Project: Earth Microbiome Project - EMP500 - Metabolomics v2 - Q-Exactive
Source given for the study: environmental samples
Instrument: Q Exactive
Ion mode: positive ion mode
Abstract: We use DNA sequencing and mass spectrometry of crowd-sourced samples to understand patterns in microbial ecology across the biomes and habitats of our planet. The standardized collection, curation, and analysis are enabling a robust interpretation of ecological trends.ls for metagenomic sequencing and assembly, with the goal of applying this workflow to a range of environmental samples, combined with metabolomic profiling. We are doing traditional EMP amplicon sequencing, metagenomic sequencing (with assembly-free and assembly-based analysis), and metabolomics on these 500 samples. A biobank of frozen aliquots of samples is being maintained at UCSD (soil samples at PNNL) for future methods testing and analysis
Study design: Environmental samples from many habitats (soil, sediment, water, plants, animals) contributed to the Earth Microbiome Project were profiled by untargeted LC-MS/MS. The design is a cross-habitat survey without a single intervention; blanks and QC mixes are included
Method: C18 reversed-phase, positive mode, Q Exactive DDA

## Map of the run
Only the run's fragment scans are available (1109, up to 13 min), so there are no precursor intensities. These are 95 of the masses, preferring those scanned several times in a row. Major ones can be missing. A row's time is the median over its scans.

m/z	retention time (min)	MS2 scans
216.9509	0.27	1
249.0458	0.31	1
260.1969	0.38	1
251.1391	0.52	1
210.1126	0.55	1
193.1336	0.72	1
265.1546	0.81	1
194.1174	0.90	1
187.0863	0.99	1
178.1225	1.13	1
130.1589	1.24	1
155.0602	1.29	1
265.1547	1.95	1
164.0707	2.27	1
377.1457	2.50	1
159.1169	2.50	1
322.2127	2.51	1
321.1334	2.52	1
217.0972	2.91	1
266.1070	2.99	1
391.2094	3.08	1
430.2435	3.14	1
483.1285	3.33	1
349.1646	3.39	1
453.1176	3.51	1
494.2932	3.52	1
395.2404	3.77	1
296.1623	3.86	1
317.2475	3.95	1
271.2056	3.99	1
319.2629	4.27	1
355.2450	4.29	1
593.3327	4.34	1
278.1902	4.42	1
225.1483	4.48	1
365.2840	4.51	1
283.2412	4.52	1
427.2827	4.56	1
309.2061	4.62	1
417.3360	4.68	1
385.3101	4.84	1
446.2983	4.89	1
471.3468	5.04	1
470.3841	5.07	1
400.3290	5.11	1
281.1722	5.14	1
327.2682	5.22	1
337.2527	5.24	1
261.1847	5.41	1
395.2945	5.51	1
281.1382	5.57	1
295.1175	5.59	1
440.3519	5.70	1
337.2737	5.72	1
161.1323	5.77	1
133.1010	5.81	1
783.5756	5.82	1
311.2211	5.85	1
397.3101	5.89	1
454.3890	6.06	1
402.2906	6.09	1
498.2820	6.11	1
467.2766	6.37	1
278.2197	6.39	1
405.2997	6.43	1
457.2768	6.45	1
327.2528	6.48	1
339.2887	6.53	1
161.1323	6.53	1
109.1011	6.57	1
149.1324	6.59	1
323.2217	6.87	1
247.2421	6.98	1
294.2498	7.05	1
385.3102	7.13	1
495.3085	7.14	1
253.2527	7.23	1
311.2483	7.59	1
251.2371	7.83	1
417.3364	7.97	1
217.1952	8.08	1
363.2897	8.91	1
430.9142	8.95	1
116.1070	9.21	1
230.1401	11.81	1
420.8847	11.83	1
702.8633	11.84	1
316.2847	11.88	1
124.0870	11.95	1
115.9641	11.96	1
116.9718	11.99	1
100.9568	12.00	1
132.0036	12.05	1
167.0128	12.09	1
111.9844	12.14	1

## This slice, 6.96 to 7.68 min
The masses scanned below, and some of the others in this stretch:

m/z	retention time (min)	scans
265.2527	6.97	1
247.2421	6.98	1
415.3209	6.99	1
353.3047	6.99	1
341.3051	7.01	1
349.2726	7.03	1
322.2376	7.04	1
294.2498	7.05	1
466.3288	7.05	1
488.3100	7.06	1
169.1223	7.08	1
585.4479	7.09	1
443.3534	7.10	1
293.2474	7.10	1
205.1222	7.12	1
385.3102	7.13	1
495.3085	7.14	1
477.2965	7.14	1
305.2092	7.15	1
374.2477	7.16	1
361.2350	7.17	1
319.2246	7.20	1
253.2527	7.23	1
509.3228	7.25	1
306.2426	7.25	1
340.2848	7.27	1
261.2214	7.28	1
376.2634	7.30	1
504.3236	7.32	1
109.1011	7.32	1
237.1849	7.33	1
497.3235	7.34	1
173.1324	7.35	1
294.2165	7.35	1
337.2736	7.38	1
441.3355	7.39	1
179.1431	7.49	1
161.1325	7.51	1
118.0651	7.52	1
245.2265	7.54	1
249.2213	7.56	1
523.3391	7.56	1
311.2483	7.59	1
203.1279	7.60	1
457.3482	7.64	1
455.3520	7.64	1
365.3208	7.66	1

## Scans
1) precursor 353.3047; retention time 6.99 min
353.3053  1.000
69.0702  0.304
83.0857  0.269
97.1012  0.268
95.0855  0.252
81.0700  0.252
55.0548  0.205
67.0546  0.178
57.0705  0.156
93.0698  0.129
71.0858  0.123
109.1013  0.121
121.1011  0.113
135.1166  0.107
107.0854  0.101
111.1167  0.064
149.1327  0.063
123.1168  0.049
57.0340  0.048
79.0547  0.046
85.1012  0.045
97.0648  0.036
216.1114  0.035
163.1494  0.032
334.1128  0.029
Composition C22H41O3+; not identified further.
Fragment ions: 55.0548 C4H7+; 57.0340 C3H5O+; 57.0705 C4H9+; 67.0546 C5H7+; 69.0702 C5H9+; 71.0858 C5H11+; 79.0547 C6H7+; 81.0700 C6H9+; 83.0857 C6H11+; 85.1012 C6H13+; 93.0698 C7H9+; 95.0855 C7H11+; 97.0648 C6H9O+; 97.1012 C7H13+; 107.0854 C8H11+; 109.1013 C8H13+; 111.1167 C8H15+; 123.1168 C9H15+; 135.1166 C10H15+; 149.1327 C11H17+; 353.3053 precursor

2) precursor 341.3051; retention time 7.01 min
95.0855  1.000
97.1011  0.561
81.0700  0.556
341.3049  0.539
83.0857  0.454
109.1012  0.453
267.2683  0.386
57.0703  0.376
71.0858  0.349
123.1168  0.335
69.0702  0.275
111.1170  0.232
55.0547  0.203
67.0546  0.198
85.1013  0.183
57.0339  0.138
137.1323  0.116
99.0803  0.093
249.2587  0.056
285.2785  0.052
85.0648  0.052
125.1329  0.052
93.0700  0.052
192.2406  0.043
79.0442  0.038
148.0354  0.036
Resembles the [M+H-H2O]+ spectrum of MG 14:0 (m/z 285.2424); the precursor differs by +C4H8. Ion formula C21H41O3+. Reads as C4H8 more (longer chain). Treat the relationship as a lead only.
Fragment ions: 55.0547 C4H7+; 57.0339 C3H5O+; 57.0703 C4H9+; 67.0546 C5H7+; 69.0702 C5H9+; 71.0858 C5H11+; 81.0700 C6H9+; 83.0857 C6H11+; 85.0648 C5H9O+; 85.1013 C6H13+; 95.0855 C7H11+; 97.1011 C7H13+; 109.1012 C8H13+; 111.1170 C8H15+; 123.1168 C9H15+; 125.1329 C9H17+; 137.1323 C10H17+; 267.2683 C18H35O+ loss of C3H6O2; 285.2785 C18H37O2+ loss of C3H4O; 341.3049 precursor

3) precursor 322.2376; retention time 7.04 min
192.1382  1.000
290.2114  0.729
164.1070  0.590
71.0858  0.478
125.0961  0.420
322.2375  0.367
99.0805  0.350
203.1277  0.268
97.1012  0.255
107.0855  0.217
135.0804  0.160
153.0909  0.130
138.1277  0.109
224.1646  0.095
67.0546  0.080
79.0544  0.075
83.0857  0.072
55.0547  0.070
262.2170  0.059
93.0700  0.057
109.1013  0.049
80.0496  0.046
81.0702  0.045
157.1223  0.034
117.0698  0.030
Likely formula C19H31NO3 ([M+H]+, ion C19H32NO3+). Likely class: Organooxygen compounds.
Fragment ions: 55.0547 C4H7+; 67.0546 C5H7+; 71.0858 C5H11+; 79.0544 C6H7+; 80.0496 C5H6N+; 81.0702 C6H9+; 83.0857 C6H11+; 93.0700 C7H9+; 97.1012 C7H13+; 99.0805 C6H11O+; 107.0855 C8H11+; 109.1013 C8H13+; 125.0961 C8H13O+; 135.0804 C9H11O+; 138.1277 C9H16N+; 153.0909 C9H13O2+; 164.1070 C10H14NO+; 192.1382 C12H18NO+; 224.1646 C13H22NO2+ loss of C6H10O; 262.2170 C17H28NO+ loss of C2H4O2; 290.2114 C18H28NO2+ loss of CH4O; 322.2375 precursor

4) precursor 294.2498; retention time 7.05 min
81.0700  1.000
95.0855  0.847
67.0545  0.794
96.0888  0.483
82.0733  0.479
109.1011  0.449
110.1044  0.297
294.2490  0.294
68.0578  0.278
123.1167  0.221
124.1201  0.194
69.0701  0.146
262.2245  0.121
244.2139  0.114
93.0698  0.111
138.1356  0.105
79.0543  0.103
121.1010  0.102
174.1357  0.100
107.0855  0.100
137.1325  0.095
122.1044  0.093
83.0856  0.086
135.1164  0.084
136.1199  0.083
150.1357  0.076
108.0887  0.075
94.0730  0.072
Tentatively the lipid FA 18:3 methyl ester (C19H32O2, [M+H]+). The selected precursor is its M+1 isotope peak.

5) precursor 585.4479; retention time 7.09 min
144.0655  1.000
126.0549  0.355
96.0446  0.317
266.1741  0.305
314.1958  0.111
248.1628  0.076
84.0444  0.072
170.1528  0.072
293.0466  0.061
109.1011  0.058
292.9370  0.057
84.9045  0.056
Fragments with one fitting formula: 144.0655 C6H10NO3+, 126.0549 C6H8NO2+, 109.1011 C8H13+, 96.0446 C5H6NO+, 84.0444 C4H6NO+.

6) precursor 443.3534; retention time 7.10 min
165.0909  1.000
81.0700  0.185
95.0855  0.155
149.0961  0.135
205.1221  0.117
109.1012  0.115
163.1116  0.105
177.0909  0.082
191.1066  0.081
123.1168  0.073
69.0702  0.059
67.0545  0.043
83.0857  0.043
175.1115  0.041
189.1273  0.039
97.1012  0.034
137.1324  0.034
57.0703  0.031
Composition C29H47O3+; not identified further. Likely class: Prenol lipids.
Candidates, with the chance of each: 13'-carboxy-alpha-tocopherol, Cc1c(C)c2c(c(C)c1O)CCC(C)(CCCC(C)CCCC(C)CCCC(C)C(=O)O)O2 as [M+H-H2O]+, p=0.08; CC(C=O)=CCCC(C)CCCC(C)CCCC1(C)CCc2c(C)c(O)c(C)c(C)c2O1 as [M+H]+ (in silico), p=0.03; something else, p=0.89
Fragment ions: 67.0545 C5H7+; 69.0702 C5H9+; 81.0700 C6H9+; 83.0857 C6H11+; 95.0855 C7H11+; 109.1012 C8H13+; 123.1168 C9H15+; 149.0961 C10H13O+; 163.1116 C11H15O+; 165.0909 C10H13O2+; 175.1115 C12H15O+; 177.0909 C11H13O2+; 191.1066 C12H15O2+; 205.1221 C13H17O2+

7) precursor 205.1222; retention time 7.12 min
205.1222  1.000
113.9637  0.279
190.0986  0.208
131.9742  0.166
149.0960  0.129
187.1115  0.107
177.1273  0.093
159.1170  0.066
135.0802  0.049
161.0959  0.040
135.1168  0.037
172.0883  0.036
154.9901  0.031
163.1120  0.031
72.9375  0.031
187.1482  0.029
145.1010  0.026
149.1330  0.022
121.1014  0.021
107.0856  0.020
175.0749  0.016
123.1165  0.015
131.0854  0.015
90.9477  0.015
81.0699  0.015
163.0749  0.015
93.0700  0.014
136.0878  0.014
Likely formula C13H16O2 ([M+H]+, ion C13H17O2+). A better scan would help confirm this.
Candidates for C13H16O2 [M+H]+, with the chance of each: 2,5,7,8-tetramethyl-2H-chromen-6-ol, Cc1c(C)c2c(c(C)c1O)C=CC(C)O2, p=0.39; 2,2,3,5,6-pentamethyl-1-benzofuran-4-one, CC1=C(C)C(=O)C2=C(C)C(C)(C)OC2=C1, p=0.03; something else, p=0.58
Fragment ions: 81.0699 C6H9+; 93.0700 C7H9+; 107.0856 C8H11+ loss of C5H6O2; 123.1165 C9H15+ loss of C4H2O2; 131.0854 C10H11+ loss of C3H6O2; 135.0802 C9H11O+ loss of C4H6O; 135.1168 C10H15+ loss of C3H2O2; 145.1010 C11H13+ loss of C2H4O2; 149.0960 C10H13O+ loss of C3H4O; 149.1330 C11H17+ loss of C2O2; 159.1170 C12H15+ loss of CH2O2; 161.0959 C11H13O+ loss of C2H4O; 163.0749 C10H11O2+ loss of C3H6; 163.1120 C11H15O+ loss of C2H2O; 172.0883 C12H12O+•; 175.0749 C11H11O2+ loss of C2H6; 177.1273 C12H17O+ loss of CO; 187.1115 C13H15O+ loss of H2O; 190.0986 C12H14O2+•; 205.1222 precursor

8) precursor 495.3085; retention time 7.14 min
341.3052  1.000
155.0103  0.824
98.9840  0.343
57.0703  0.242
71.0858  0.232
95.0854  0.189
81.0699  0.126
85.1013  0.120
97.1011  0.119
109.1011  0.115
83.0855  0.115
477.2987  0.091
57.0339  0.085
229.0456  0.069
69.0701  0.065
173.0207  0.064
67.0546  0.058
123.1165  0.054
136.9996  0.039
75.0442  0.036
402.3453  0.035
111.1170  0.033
Composition C24H48O8P+; not identified further. Likely class: Glycerophospholipids.
Fragment ions: 57.0339 C3H5O+; 57.0703 C4H9+; 67.0546 C5H7+; 69.0701 C5H9+; 71.0858 C5H11+; 81.0699 C6H9+; 83.0855 C6H11+; 85.1013 C6H13+; 95.0854 C7H11+; 97.1011 C7H13+; 98.9840 H4O4P+; 109.1011 C8H13+; 123.1165 C9H15+; 155.0103 C3H8O5P+; 173.0207 C3H10O6P+; 341.3052 C21H41O3+; 477.2987 C24H46O7P+ loss of H2O

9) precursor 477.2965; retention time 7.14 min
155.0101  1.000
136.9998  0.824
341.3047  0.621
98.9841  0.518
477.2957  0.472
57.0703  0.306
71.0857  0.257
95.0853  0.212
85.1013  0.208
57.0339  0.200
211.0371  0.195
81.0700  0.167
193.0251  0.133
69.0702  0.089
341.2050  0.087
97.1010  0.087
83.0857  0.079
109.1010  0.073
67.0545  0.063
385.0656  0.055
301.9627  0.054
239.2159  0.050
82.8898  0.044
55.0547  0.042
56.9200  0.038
Best formula C22H47O7P as [M+Na]+; not identified further.
Fragment ions: 55.0547 C4H7+; 57.0339 C3H5O+; 57.0703 C4H9+; 67.0545 C5H7+; 69.0702 C5H9+; 71.0857 C5H11+; 81.0700 C6H9+; 83.0857 C6H11+; 85.1013 C6H13+; 95.0853 C7H11+; 97.1010 C7H13+; 109.1010 C8H13+; 341.3047 C21H41O3+; 477.2957 precursor

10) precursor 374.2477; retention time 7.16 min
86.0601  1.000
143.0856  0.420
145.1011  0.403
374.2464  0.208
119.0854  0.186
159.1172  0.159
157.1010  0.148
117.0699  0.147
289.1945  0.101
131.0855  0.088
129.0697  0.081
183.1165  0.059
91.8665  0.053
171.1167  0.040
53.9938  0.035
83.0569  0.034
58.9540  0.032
Composition C26H32NO+; not identified further.
Fragment ions: 86.0601 C4H8NO+; 117.0699 C9H9+; 119.0854 C9H11+; 129.0697 C10H9+; 131.0855 C10H11+; 143.0856 C11H11+; 145.1011 C11H13+; 157.1010 C12H13+; 159.1172 C12H15+; 183.1165 C14H15+; 289.1945 C22H25+ loss of C4H7NO; 374.2464 precursor

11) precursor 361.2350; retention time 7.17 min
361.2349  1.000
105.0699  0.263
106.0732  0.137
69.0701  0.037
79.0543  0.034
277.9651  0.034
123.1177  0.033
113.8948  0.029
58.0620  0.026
Ion formula probably C20H34NaO4+. A better scan would help confirm this.
Fragment ions: 69.0701 C5H9+; 79.0543 C6H7+; 105.0699 C8H9+; 123.1177 C9H15+; 361.2349 precursor

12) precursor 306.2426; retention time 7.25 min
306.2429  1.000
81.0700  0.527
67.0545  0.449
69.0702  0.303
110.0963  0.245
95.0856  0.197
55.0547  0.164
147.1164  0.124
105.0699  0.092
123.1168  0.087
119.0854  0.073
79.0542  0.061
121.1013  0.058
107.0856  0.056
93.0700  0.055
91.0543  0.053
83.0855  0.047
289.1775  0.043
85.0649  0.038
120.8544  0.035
Composition C19H32NO2+; not identified further.
Fragment ions: 55.0547 C4H7+; 67.0545 C5H7+; 69.0702 C5H9+; 79.0542 C6H7+; 81.0700 C6H9+; 83.0855 C6H11+; 85.0649 C5H9O+; 91.0543 C7H7+; 93.0700 C7H9+; 95.0856 C7H11+; 105.0699 C8H9+; 107.0856 C8H11+; 110.0963 C7H12N+; 119.0854 C9H11+; 123.1168 C9H15+; 147.1164 C11H15+; 306.2429 precursor

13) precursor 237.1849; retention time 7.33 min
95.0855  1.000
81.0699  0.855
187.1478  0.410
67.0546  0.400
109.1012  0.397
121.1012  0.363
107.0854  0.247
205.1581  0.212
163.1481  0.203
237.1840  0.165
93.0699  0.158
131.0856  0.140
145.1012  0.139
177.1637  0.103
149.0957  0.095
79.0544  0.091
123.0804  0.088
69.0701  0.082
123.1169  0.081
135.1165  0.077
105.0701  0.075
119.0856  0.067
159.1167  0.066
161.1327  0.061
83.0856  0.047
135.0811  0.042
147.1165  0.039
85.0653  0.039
Composition C15H25O2+; not identified further.
Fragment ions: 67.0546 C5H7+; 69.0701 C5H9+; 79.0544 C6H7+; 81.0699 C6H9+; 83.0856 C6H11+; 93.0699 C7H9+; 95.0855 C7H11+; 105.0701 C8H9+; 107.0854 C8H11+; 109.1012 C8H13+; 119.0856 C9H11+; 123.0804 C8H11O+; 123.1169 C9H15+; 135.0811 C9H11O+; 135.1165 C10H15+; 149.0957 C10H13O+ loss of C5H12O; 159.1167 C12H15+; 161.1327 C12H17+ loss of C3H8O2; 163.1481 C12H19+ loss of C3H6O2; 177.1637 C13H21+ loss of C2H4O2; 187.1478 C14H19+; 205.1581 C14H21O+ loss of CH4O; 237.1840 precursor

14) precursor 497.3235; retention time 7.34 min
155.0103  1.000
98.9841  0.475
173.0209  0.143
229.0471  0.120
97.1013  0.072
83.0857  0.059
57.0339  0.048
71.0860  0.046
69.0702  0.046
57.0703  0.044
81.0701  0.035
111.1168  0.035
[M+H]+ of LPG O-18:1, C24H49O8P.
Fragment ions: 57.0339 C3H5O+; 57.0703 C4H9+; 69.0702 C5H9+; 71.0860 C5H11+; 83.0857 C6H11+; 97.1013 C7H13+; 98.9841 H4O4P+; 155.0103 C3H8O5P+; 173.0209 C3H10O6P+; 229.0471 C6H14O7P+

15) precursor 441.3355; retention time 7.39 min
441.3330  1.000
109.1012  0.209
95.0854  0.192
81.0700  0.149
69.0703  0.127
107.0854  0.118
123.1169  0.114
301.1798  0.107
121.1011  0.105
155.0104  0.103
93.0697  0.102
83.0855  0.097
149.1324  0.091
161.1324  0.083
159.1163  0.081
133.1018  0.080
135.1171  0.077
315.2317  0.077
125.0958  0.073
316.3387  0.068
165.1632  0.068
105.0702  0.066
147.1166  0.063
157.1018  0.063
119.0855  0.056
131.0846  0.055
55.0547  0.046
Formula candidates: C29H45O3+, score 0.53. Assuming C29H45O3+: peaks explained: 315.2317 C21H31O2+, 301.1798 C19H25O3+, 165.1632 C12H21+, 161.1324 C12H17+, 159.1163 C12H15+, 157.1018 C12H13+, 149.1324 C11H17+, 147.1166 C11H15+, 135.1171 C10H15+, 133.1018 C10H13+, 131.0846 C10H11+, 125.0958 C8H13O+, 123.1169 C9H15+, 119.0855 C9H11+, 109.1012 C8H13+, 107.0854 C8H11+, 105.0702 C8H9+, 95.0854 C7H11+, 93.0697 C7H9+, 83.0855 C6H11+, 81.0700 C6H9+, 69.0703 C5H9+, 55.0547 C4H7+.

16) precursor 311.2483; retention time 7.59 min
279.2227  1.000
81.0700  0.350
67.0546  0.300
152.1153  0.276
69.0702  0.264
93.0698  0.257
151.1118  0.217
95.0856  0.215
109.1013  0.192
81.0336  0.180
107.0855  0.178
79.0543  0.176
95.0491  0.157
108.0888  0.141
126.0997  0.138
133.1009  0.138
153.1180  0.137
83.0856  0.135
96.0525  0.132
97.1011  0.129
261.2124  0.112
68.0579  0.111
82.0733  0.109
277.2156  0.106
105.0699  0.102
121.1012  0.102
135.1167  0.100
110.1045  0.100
Mass differences fit CH4O to 279.2227. Fragments with one fitting formula: 135.1167 C10H15+, 133.1009 C10H13+, 109.1013 C8H13+, 107.0855 C8H11+, 105.0699 C8H9+, 97.1011 C7H13+, 95.0856 C7H11+, 95.0491 C6H7O+, 93.0698 C7H9+, 83.0856 C6H11+, 81.0700 C6H9+, 81.0336 C5H5O+, 79.0543 C6H7+, 69.0702 C5H9+, 67.0546 C5H7+.

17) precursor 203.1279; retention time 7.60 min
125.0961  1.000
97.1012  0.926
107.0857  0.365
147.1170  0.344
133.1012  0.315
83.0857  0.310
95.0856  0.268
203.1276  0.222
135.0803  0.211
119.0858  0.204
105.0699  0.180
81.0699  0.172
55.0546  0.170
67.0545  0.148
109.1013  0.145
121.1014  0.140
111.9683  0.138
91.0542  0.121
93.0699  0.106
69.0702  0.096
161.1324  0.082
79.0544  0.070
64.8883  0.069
Likely formula C10H18O4 ([M+H]+, ion C10H19O4+).
Candidates for C10H18O4 [M+H]+, with the chance of each: COC(=O)CCCCCCCC(=O)O, p=0.19; Sebacic acid, O=C(O)CCCCCCCCC(=O)O, p=0.15; something else, p=0.66
Fragment ions: 55.0546 C4H7+; 67.0545 C5H7+; 69.0702 C5H9+; 79.0544 C6H7+; 81.0699 C6H9+; 83.0857 C6H11+; 91.0542 C7H7+; 93.0699 C7H9+; 95.0856 C7H11+; 97.1012 C7H13+; 105.0699 C8H9+; 107.0857 C8H11+; 109.1013 C8H13+ loss of C2H6O4; 119.0858 C9H11+; 125.0961 C8H13O+ loss of C2H6O3; 135.0803 C9H11O+; 203.1276 precursor

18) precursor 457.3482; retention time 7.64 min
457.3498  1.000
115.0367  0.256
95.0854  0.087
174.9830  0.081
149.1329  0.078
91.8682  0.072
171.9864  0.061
Fragments with one fitting formula: 149.1329 C11H17+, 95.0854 C7H11+.

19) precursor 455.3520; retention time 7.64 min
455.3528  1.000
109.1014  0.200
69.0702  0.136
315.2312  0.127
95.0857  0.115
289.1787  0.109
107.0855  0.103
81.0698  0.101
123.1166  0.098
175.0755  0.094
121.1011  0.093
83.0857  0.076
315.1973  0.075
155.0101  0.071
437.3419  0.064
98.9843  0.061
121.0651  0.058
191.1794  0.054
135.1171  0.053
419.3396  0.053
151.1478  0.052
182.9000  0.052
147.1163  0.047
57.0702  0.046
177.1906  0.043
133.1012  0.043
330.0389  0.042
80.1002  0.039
Composition C30H47O3+; not identified further.
Fragment ions: 57.0702 C4H9+; 69.0702 C5H9+; 81.0698 C6H9+; 83.0857 C6H11+; 95.0857 C7H11+; 107.0855 C8H11+; 109.1014 C8H13+; 121.0651 C8H9O+; 123.1166 C9H15+; 133.1012 C10H13+; 135.1171 C10H15+; 147.1163 C11H15+; 151.1478 C11H19+; 175.0755 C11H11O2+; 191.1794 C14H23+; 289.1787 C18H25O3+; 315.2312 C21H31O2+; 437.3419 C30H45O2+ loss of H2O; 455.3528 precursor

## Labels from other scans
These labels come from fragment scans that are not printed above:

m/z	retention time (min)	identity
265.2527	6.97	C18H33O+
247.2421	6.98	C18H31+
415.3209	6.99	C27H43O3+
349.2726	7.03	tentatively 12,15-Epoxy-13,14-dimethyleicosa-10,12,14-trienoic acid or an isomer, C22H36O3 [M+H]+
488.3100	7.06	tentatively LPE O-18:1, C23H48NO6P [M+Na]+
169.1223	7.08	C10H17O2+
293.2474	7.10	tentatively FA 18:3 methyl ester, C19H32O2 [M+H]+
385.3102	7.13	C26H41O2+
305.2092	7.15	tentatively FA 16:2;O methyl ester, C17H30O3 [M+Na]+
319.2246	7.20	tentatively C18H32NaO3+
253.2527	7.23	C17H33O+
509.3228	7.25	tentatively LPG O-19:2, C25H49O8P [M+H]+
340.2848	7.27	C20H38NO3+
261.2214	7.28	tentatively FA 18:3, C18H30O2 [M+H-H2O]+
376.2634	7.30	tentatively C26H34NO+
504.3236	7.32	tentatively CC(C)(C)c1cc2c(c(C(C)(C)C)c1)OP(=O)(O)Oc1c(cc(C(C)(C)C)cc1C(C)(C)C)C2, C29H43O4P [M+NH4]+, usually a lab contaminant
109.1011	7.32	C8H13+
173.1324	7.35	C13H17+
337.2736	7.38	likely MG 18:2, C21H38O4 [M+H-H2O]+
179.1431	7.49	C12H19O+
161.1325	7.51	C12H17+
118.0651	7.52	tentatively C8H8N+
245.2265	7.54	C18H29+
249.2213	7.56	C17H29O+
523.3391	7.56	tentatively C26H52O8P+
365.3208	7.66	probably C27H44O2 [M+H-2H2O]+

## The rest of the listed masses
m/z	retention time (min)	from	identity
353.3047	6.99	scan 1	C22H41O3+
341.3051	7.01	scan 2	C21H41O3+
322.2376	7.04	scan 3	probably C19H31NO3 [M+H]+
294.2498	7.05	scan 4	perhaps an isotope peak of C19H33O2+
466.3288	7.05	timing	probably [M+H]+ of the molecule that gives 488.3100 (tentatively LPE O-18:1)
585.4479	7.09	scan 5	not assigned
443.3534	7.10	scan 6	C29H47O3+
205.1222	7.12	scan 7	probably C13H16O2 [M+H]+
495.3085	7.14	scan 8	C24H48O8P+
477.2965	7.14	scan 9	probably C22H47O7P [M+Na]+
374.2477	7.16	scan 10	C26H32NO+
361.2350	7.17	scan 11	tentatively C20H34NaO4+
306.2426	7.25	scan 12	C19H32NO2+
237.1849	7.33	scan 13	C15H25O2+
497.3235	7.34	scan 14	LPG O-18:1, C24H49O8P [M+H]+
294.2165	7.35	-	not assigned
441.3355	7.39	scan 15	not assigned
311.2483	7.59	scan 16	not assigned
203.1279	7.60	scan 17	probably C10H18O4 [M+H]+
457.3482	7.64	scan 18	not assigned
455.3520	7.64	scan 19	C30H47O3+

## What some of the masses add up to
- At 7.06 min, 2 masses probably come from one molecule, tentatively LPE O-18:1 (C23H48NO6P): 488.3100 [M+Na]+ and 466.3288 [M+H]+.